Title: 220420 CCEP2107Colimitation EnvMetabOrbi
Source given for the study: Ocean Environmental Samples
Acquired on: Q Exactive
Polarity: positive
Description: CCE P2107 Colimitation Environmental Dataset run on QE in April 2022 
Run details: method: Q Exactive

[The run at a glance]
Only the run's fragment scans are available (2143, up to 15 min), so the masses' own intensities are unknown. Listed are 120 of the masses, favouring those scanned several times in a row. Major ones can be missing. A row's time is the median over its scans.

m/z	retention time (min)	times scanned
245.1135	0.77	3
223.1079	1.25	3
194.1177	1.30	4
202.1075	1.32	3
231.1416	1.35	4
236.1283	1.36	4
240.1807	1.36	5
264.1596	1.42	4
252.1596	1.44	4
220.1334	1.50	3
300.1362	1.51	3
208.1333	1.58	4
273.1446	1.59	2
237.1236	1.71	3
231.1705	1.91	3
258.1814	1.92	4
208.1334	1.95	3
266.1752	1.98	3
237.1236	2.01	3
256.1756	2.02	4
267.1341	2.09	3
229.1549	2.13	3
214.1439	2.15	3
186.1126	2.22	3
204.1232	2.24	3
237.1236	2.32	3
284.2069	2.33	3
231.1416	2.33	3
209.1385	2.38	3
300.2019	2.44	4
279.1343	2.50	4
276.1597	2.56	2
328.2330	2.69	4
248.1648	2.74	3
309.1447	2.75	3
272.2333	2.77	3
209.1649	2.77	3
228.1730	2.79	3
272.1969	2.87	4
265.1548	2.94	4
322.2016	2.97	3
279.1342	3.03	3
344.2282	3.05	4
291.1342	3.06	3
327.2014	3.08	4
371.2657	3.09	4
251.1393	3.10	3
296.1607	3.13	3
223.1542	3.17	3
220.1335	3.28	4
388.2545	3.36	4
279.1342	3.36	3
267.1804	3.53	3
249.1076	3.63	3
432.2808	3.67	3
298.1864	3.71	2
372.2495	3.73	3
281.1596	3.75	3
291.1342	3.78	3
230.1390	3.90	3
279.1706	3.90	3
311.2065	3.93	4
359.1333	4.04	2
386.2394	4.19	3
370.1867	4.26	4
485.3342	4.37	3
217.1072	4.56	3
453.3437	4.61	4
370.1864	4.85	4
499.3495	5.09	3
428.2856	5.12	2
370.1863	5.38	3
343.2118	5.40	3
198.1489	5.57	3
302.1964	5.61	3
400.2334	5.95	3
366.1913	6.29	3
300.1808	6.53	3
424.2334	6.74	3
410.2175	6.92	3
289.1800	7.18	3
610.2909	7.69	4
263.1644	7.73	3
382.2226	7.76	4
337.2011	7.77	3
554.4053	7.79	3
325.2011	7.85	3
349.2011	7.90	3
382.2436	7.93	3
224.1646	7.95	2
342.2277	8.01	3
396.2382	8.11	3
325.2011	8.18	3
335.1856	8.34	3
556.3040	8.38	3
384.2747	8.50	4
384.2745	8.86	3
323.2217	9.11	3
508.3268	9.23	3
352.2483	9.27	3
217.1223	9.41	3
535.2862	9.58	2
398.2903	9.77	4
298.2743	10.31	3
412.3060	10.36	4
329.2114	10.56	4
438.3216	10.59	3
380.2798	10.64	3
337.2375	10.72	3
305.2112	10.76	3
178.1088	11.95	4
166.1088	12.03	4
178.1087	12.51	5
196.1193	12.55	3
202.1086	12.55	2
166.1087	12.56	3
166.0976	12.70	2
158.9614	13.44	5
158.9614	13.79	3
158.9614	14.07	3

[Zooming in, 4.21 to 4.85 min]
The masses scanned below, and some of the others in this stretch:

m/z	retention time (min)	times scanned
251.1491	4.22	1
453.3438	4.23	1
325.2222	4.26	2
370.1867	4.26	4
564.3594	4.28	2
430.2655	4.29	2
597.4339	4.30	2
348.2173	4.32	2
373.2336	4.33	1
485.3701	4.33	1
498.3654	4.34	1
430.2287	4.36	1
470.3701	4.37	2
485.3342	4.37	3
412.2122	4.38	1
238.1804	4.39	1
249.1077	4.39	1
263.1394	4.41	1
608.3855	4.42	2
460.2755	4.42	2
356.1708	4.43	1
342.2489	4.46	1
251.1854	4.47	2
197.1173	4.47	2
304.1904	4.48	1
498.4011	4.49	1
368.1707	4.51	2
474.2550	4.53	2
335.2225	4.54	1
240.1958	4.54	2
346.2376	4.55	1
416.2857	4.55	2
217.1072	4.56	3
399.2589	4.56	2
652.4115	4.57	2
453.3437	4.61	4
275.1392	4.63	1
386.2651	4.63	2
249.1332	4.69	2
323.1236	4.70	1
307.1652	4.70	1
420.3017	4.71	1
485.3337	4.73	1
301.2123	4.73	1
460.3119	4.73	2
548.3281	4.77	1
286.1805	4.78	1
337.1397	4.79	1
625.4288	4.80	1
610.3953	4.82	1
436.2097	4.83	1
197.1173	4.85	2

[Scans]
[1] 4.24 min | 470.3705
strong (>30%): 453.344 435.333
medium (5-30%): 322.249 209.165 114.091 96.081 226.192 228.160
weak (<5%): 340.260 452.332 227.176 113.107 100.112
[M+NH4]+ of C24H44N4O4; best candidate, uncertain: O=C1CCCCCNC(=O)CCCCCNC(=O)CCCCCNC(=O)CCCCCN1. Confidence 0.63. Class: Lactams.
Chance of each structure for C24H44N4O4 [M+NH4]+: 63% O=C1CCCCCNC(=O)CCCCCNC(=O)CCCCCNC(=O)CCCCCN1; 37% something else
Peak assignments: 453.344: C24H45N4O4+; 435.333: C24H43N4O3+; 322.249: C18H32N3O2+; 228.160: C12H22NO3+; 226.192: C12H24N3O+; 209.165: C12H21N2O+; 114.091: C6H12NO+; 96.081: C6H10N+

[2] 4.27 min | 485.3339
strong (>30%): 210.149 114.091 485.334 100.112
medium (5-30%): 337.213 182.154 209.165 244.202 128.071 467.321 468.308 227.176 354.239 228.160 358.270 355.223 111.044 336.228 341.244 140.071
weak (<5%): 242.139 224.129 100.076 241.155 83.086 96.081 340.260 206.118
C24H45N4O6+; most likely C24H44N4O6 as [M+H]+. No structure assigned. Confidence 0.98. Class: Fatty Acyls.
Peak assignments: 485.334: precursor; 468.308: C24H42N3O6+; 358.270: C18H36N3O4+; 355.223: C18H31N2O5+; 354.239: C18H32N3O4+; 341.244: C18H33N2O4+; 337.213: C18H29N2O4+; 336.228: C18H30N3O3+; 244.202: C12H26N3O2+; 242.139: C12H20NO4+; 228.160: C12H22NO3+; 227.176: C12H23N2O2+; 210.149: C12H20NO2+; 209.165: C12H21N2O+; 182.154: C11H20NO+; 140.071: C7H10NO2+; 128.071: C6H10NO2+; 114.091: C6H12NO+; 111.044: C6H7O2+; 100.112: C6H14N+

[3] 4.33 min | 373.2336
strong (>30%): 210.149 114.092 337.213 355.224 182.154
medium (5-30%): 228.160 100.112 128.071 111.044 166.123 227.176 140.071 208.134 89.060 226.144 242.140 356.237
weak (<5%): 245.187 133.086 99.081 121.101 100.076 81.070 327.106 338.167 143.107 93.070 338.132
[M+H]+ of C18H32N2O6; a weak lead is O=C(O)CCCCC(=O)NCCCCCCNC(=O)CCCCC(=O)O or something close to it. Confidence 0.51. Class: Carboxylic acids and derivatives.
Chance of each structure for C18H32N2O6 [M+H]+: 25% O=C(O)CCCCC(=O)NCCCCCCNC(=O)CCCCC(=O)O; 75% something else
Peak assignments: 355.224: C18H31N2O5+; 337.213: C18H29N2O4+; 245.187: C12H25N2O3+; 242.140: C12H20NO4+; 228.160: C12H22NO3+; 227.176: C12H23N2O2+; 226.144: C12H20NO3+; 210.149: C12H20NO2+; 208.134: C12H18NO2+; 182.154: C11H20NO+; 166.123: C10H16NO+; 140.071: C7H10NO2+; 128.071: C6H10NO2+; 114.092: C6H12NO+; 111.044: C6H7O2+; 100.112: C6H14N+; 100.076: C5H10NO+; 99.081: C6H11O+; 89.060: C4H9O2+; 81.070: C6H9+

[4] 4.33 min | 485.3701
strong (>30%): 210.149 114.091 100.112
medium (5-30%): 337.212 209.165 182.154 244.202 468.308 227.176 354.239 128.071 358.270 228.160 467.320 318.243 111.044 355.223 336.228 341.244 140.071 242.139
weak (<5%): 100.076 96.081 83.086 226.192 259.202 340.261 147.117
C25H49N4O5+; most likely C25H48N4O5 as [M+H]+. No structure assigned. A better scan would help confirm this. Confidence 0.87.
Peak assignments: 358.270: C18H36N3O4+; 355.223: C18H31N2O5+; 354.239: C18H32N3O4+; 341.244: C18H33N2O4+; 244.202: C12H26N3O2+; 242.139: C12H20NO4+; 228.160: C12H22NO3+; 227.176: C12H23N2O2+; 210.149: C12H20NO2+; 209.165: C12H21N2O+; 182.154: C11H20NO+; 140.071: C7H10NO2+; 128.071: C6H10NO2+; 114.091: C6H12NO+; 111.044: C6H7O2+; 100.112: C6H14N+; 100.076: C5H10NO+

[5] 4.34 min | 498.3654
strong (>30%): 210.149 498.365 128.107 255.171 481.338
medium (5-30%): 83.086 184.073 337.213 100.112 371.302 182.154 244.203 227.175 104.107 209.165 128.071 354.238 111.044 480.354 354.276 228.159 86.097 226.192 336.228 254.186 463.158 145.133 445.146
C25H48N5O5+; most likely C25H47N5O5 as [M+H]+. No structure assigned. Confidence 0.96.
Peak assignments: 498.365: precursor; 481.338: C25H45N4O5+; 480.354: C25H46N5O4+; 371.302: C19H39N4O3+; 354.276: C19H36N3O3+; 354.238: C18H32N3O4+; 337.213: C18H29N2O4+; 336.228: C18H30N3O3+; 255.171: C13H23N2O3+; 254.186: C13H24N3O2+; 244.203: C12H26N3O2+; 228.159: C12H22NO3+; 227.175: C12H23N2O2+; 226.192: C12H24N3O+; 210.149: C12H20NO2+; 209.165: C12H21N2O+; 182.154: C11H20NO+; 145.133: C7H17N2O+; 128.107: C7H14NO+; 128.071: C6H10NO2+; 111.044: C6H7O2+; 104.107: C5H14NO+; 100.112: C6H14N+; 86.097: C5H12N+; 83.086: C6H11+

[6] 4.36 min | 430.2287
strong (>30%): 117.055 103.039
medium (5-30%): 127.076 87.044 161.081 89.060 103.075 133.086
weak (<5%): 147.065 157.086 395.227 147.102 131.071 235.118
Likely COC(=O)COCCOCCOCCOCCOCCOCCOCC(=O)O (C17H32O11, [M+NH4]+). Confidence 0.74. Class: Carboxylic acids and derivatives.
Chance of each structure for C17H32O11 [M+NH4]+: 74% COC(=O)COCCOCCOCCOCCOCCOCCOCC(=O)O; 26% something else
Peak assignments: 161.081: C7H13O4+ from *CCOCCOCC(=O)OC; 147.065: C6H11O4+; 127.076: C7H11O2+; 117.055: C5H9O3+ from *CCOCC(=O)OC; 103.075: C5H11O2+; 103.039: C4H7O3+; 89.060: C4H9O2+; 87.044: C4H7O2+

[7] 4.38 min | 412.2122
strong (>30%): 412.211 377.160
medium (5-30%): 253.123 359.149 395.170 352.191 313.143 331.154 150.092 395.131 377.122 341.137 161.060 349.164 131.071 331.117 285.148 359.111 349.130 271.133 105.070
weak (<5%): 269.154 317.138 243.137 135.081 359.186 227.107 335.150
Best ion formula, uncertain: C24H30NO5+. Confidence 0.88.
Peak assignments: 412.211: precursor; 359.186: C21H27O5+; 352.191: C22H26NO3+; 331.154: C19H23O5+; 317.138: C18H21O5+; 313.143: C19H21O4+; 285.148: C18H21O3+; 271.133: C17H19O3+; 269.154: C18H21O2+; 253.123: C17H17O2+; 227.107: C15H15O2+; 161.060: C10H9O2+; 150.092: C9H12NO+; 135.081: C9H11O+; 131.071: C6H11O3+; 105.070: C8H9+

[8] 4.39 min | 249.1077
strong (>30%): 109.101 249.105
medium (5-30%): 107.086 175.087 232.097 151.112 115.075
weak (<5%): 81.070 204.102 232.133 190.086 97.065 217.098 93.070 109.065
Small ions: 115.075 C6H11O2+, 109.101 C8H13+, 107.086 C8H11+. No confident formula. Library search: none.

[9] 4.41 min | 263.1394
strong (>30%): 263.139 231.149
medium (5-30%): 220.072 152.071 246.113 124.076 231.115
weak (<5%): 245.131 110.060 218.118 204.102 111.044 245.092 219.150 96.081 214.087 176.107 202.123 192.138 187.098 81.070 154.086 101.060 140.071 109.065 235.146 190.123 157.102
Best ion formula, uncertain: C14H19N2O3+.

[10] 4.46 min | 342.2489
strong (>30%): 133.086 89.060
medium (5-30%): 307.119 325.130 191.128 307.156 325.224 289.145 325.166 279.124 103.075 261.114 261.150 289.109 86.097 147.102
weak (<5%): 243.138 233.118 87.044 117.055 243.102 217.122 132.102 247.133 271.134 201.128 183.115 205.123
C15H36NO7+; most likely C15H32O7 as [M+NH4]+. No structure assigned. Confidence 0.97. Class: Organooxygen compounds.
Peak assignments: 147.102: C7H15O3+; 117.055: C5H9O3+; 103.075: C5H11O2+; 89.060: C4H9O2+; 87.044: C4H7O2+

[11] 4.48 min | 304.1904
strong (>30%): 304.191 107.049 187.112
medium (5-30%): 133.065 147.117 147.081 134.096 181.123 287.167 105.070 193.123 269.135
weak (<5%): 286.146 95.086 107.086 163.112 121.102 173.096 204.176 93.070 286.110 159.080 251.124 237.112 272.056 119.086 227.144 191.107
The ion is C18H26NO3+. Confidence 0.99.
Peak assignments: 304.191: precursor; 227.144: C16H19O+; 204.176: C14H22N+; 193.123: C12H17O2+; 191.107: C12H15O2+; 187.112: C13H15O+; 181.123: C11H17O2+; 173.096: C12H13O+; 163.112: C11H15O+; 159.080: C11H11O+; 147.117: C11H15+; 147.081: C10H11O+; 134.096: C9H12N+; 133.065: C9H9O+; 119.086: C9H11+; 107.086: C8H11+; 107.049: C7H7O+; 105.070: C8H9+; 95.086: C7H11+; 93.070: C7H9+

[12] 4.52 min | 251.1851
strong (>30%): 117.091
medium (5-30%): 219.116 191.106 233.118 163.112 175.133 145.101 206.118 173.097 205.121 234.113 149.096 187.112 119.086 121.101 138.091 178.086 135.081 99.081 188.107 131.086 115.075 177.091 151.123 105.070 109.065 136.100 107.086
Small ions: 151.123 C9H15N2+, 138.091 C8H12NO+, 117.091 C6H13O2+. Formula candidates: C12H27O5+ 0.14. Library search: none.

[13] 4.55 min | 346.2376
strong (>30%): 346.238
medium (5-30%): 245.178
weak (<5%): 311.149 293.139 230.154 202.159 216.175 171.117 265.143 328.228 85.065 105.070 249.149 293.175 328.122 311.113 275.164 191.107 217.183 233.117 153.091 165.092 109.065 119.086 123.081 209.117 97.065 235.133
Best ion formula, uncertain: C21H32NO3+. Confidence 0.72.
Peak assignments: 346.238: precursor; 328.228: C21H30NO2+; 275.164: C17H23O3+; 249.149: C15H21O3+; 245.178: C16H23NO+•; 235.133: C14H19O3+; 233.117: C14H17O3+; 230.154: C15H20NO+; 216.175: C15H22N+; 209.117: C12H17O3+; 202.159: C14H20N+; 191.107: C12H15O2+; 171.117: C13H15+; 165.092: C10H13O2+; 153.091: C9H13O2+; 123.081: C8H11O+; 119.086: C9H11+; 109.065: C7H9O+; 105.070: C8H9+; 97.065: C6H9O+; 85.065: C5H9O+

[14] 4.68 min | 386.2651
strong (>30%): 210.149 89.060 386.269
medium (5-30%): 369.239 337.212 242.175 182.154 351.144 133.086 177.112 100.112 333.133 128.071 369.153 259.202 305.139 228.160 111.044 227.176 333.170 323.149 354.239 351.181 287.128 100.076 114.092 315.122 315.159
The ion is C19H36N3O5+. Confidence 0.91.
Peak assignments: 386.269: precursor; 369.239: C19H33N2O5+; 354.239: C18H32N3O4+; 337.212: C18H29N2O4+; 259.202: C13H27N2O3+; 242.175: C13H24NO3+; 228.160: C12H22NO3+; 227.176: C12H23N2O2+; 210.149: C12H20NO2+; 182.154: C11H20NO+; 128.071: C6H10NO2+; 114.092: C6H12NO+; 111.044: C6H7O2+; 100.112: C6H14N+; 100.076: C5H10NO+

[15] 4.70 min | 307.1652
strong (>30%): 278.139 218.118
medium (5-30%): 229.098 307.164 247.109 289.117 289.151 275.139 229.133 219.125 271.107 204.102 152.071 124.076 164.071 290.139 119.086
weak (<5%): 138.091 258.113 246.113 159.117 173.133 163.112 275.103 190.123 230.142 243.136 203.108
The ion is C16H23N2O4+. Confidence 0.97.
Peak assignments: 307.164: precursor; 290.139: C16H20NO4+; 278.139: C15H20NO4+; 275.139: C15H19N2O3+; 258.113: C15H16NO3+; 247.109: C13H15N2O3+; 246.113: C14H16NO3+; 229.133: C14H17N2O+; 229.098: C13H13N2O2+; 218.118: C13H16NO2+; 204.102: C12H14NO2+; 173.133: C13H17+; 164.071: C9H10NO2+; 163.112: C11H15O+; 159.117: C12H15+; 152.071: C8H10NO2+; 138.091: C8H12NO+; 124.076: C7H10NO+; 119.086: C9H11+

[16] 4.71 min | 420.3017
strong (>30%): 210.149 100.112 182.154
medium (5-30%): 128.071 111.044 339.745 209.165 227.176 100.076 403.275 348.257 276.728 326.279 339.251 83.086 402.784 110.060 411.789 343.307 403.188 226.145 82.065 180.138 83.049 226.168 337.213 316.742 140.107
Neutral losses: NH3 to 403.275. Small ions: 140.107 C8H14NO+, 128.071 C6H10NO2+, 111.044 C6H7O2+, 110.060 C6H8NO+, 100.112 C6H14N+, 100.076 C5H10NO+, 83.086 C6H11+, 83.049 C5H7O+, 82.065 C5H8N+. No confident formula. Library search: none.

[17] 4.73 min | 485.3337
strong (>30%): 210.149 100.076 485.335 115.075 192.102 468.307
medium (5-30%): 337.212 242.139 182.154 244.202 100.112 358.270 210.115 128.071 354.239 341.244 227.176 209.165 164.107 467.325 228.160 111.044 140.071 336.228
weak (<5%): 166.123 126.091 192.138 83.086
C24H45N4O6+; most likely C24H44N4O6 as [M+H]+. No structure assigned. Confidence 0.99.
Peak assignments: 485.335: precursor; 468.307: C24H42N3O6+; 358.270: C18H36N3O4+; 354.239: C18H32N3O4+; 341.244: C18H33N2O4+; 337.212: C18H29N2O4+; 336.228: C18H30N3O3+; 244.202: C12H26N3O2+; 242.139: C12H20NO4+; 228.160: C12H22NO3+; 227.176: C12H23N2O2+; 210.149: C12H20NO2+; 210.115: C14H14N2+•; 209.165: C12H21N2O+; 192.102: C11H14NO2+; 182.154: C11H20NO+; 166.123: C10H16NO+; 164.107: C10H14NO+; 140.071: C7H10NO2+; 128.071: C6H10NO2+; 115.075: C6H11O2+; 111.044: C6H7O2+; 100.112: C6H14N+; 100.076: C5H10NO+

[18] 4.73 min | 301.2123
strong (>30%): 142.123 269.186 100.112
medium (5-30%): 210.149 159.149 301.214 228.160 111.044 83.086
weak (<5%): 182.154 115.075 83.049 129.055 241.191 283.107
C15H29N2O4+; most likely C15H28N2O4 as [M+H]+. No structure assigned. Confidence 1.00. Class: Fatty Acyls.
Chance of each structure for C15H28N2O4 [M+H]+: 6% CC(=O)NCCCCCCNC(=O)CCCCCC(=O)O (in silico); 6% COC(=O)CCCCC(=O)NCCCCCCNC(C)=O (in silico); 88% something else
Peak assignments: 301.214: precursor; 269.186: C14H25N2O3+; 228.160: C12H22NO3+; 210.149: C12H20NO2+; 182.154: C11H20NO+; 159.149: C8H19N2O+; 142.123: C8H16NO+; 111.044: C6H7O2+; 100.112: C6H14N+; 83.086: C6H11+

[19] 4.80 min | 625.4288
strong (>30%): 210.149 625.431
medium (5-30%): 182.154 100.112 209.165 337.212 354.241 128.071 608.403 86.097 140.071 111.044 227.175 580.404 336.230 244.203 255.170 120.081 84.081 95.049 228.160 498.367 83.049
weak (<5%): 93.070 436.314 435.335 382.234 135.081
C31H57N6O7+; most likely C31H56N6O7 as [M+H]+. No structure assigned. Confidence 0.81.
Peak assignments: 625.431: precursor; 608.403: C31H54N5O7+; 436.314: C19H42N5O6+; 382.234: C19H32N3O5+; 354.241: C20H34O5+•; 337.212: C18H29N2O4+; 255.170: C13H23N2O3+; 244.203: C12H26N3O2+; 228.160: C12H22NO3+; 227.175: C12H23N2O2+; 210.149: C12H20NO2+; 209.165: C12H21N2O+; 182.154: C11H20NO+; 140.071: C7H10NO2+; 135.081: C9H11O+; 128.071: C6H10NO2+; 120.081: C8H10N+; 111.044: C6H7O2+; 100.112: C6H14N+; 95.049: C6H7O+; 93.070: C7H9+; 86.097: C5H12N+; 84.081: C5H10N+; 83.049: C5H7O+

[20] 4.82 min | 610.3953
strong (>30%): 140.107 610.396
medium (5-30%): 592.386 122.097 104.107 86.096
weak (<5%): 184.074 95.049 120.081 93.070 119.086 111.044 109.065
Best ion formula, uncertain: C33H56NO9+. Confidence 0.58.
Peak assignments: 610.396: precursor; 592.386: C33H54NO8+; 140.107: C8H14NO+; 122.097: C8H12N+; 104.107: C5H14NO+; 86.096: C5H12N+

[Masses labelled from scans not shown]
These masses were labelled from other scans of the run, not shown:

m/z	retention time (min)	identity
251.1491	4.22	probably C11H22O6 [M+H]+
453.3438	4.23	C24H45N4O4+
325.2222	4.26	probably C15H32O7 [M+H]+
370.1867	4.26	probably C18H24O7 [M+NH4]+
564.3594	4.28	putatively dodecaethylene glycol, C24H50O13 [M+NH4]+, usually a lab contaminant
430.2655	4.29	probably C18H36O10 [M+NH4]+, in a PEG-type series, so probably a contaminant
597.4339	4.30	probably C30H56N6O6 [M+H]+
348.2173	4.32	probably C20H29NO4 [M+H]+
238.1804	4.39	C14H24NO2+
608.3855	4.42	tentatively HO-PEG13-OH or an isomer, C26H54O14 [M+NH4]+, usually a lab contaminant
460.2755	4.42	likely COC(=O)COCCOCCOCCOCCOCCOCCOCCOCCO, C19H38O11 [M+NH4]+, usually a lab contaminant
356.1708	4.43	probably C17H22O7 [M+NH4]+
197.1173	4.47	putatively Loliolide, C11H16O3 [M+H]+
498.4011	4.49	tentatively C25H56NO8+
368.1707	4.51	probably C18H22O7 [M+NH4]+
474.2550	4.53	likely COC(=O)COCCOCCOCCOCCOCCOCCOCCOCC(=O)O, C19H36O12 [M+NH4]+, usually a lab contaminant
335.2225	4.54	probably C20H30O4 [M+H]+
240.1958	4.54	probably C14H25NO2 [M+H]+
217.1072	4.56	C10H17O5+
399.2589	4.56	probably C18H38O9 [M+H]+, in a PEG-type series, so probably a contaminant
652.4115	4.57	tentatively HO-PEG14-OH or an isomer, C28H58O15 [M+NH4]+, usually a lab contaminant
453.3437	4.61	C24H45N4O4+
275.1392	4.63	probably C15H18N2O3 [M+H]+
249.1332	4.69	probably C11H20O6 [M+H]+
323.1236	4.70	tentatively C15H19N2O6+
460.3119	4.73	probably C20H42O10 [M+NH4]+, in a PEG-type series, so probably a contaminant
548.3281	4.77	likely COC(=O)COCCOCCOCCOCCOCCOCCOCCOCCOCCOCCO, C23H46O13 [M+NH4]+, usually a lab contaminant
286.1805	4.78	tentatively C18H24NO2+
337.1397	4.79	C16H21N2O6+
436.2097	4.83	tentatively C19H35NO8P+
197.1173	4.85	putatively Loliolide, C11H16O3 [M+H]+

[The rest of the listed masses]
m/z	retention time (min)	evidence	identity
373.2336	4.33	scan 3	tentatively O=C(O)CCCCC(=O)NCCCCCCNC(=O)CCCCC(=O)O or an isomer, C18H32N2O6 [M+H]+, usually a lab contaminant
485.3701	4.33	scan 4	probably C25H48N4O5 [M+H]+
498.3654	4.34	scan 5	probably C25H47N5O5 [M+H]+
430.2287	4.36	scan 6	likely COC(=O)COCCOCCOCCOCCOCCOCCOCC(=O)O, C17H32O11 [M+NH4]+, usually a lab contaminant
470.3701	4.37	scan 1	tentatively O=C1CCCCCNC(=O)CCCCCNC(=O)CCCCCNC(=O)CCCCCN1, C24H44N4O4 [M+NH4]+, usually a lab contaminant
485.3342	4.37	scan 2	probably C24H44N4O6 [M+H]+
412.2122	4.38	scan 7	tentatively C24H30NO5+
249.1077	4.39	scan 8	unassigned
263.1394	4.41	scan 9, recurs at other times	tentatively C14H19N2O3+ (perhaps background, or a peak's tail)
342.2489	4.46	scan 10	probably C15H32O7 [M+NH4]+
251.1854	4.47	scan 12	unassigned
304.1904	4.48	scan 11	C18H26NO3+
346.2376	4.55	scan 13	tentatively C21H32NO3+
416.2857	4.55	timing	probably [M+NH4]+ of the molecule that gives 399.2589 (C18H38O9), in a PEG-type series, so probably a contaminant
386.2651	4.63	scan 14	C19H36N3O5+
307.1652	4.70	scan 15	C16H23N2O4+
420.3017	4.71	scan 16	unassigned
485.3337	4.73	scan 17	probably C24H44N4O6 [M+H]+
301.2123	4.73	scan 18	probably C15H28N2O4 [M+H]+
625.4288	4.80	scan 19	probably C31H56N6O7 [M+H]+
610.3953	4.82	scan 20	tentatively C33H56NO9+

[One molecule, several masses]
- At 4.56 min, 2 masses probably come from one molecule, C18H38O9, in a PEG-type series, so probably a contaminant: 399.2589 [M+H]+ and 416.2857 [M+NH4]+.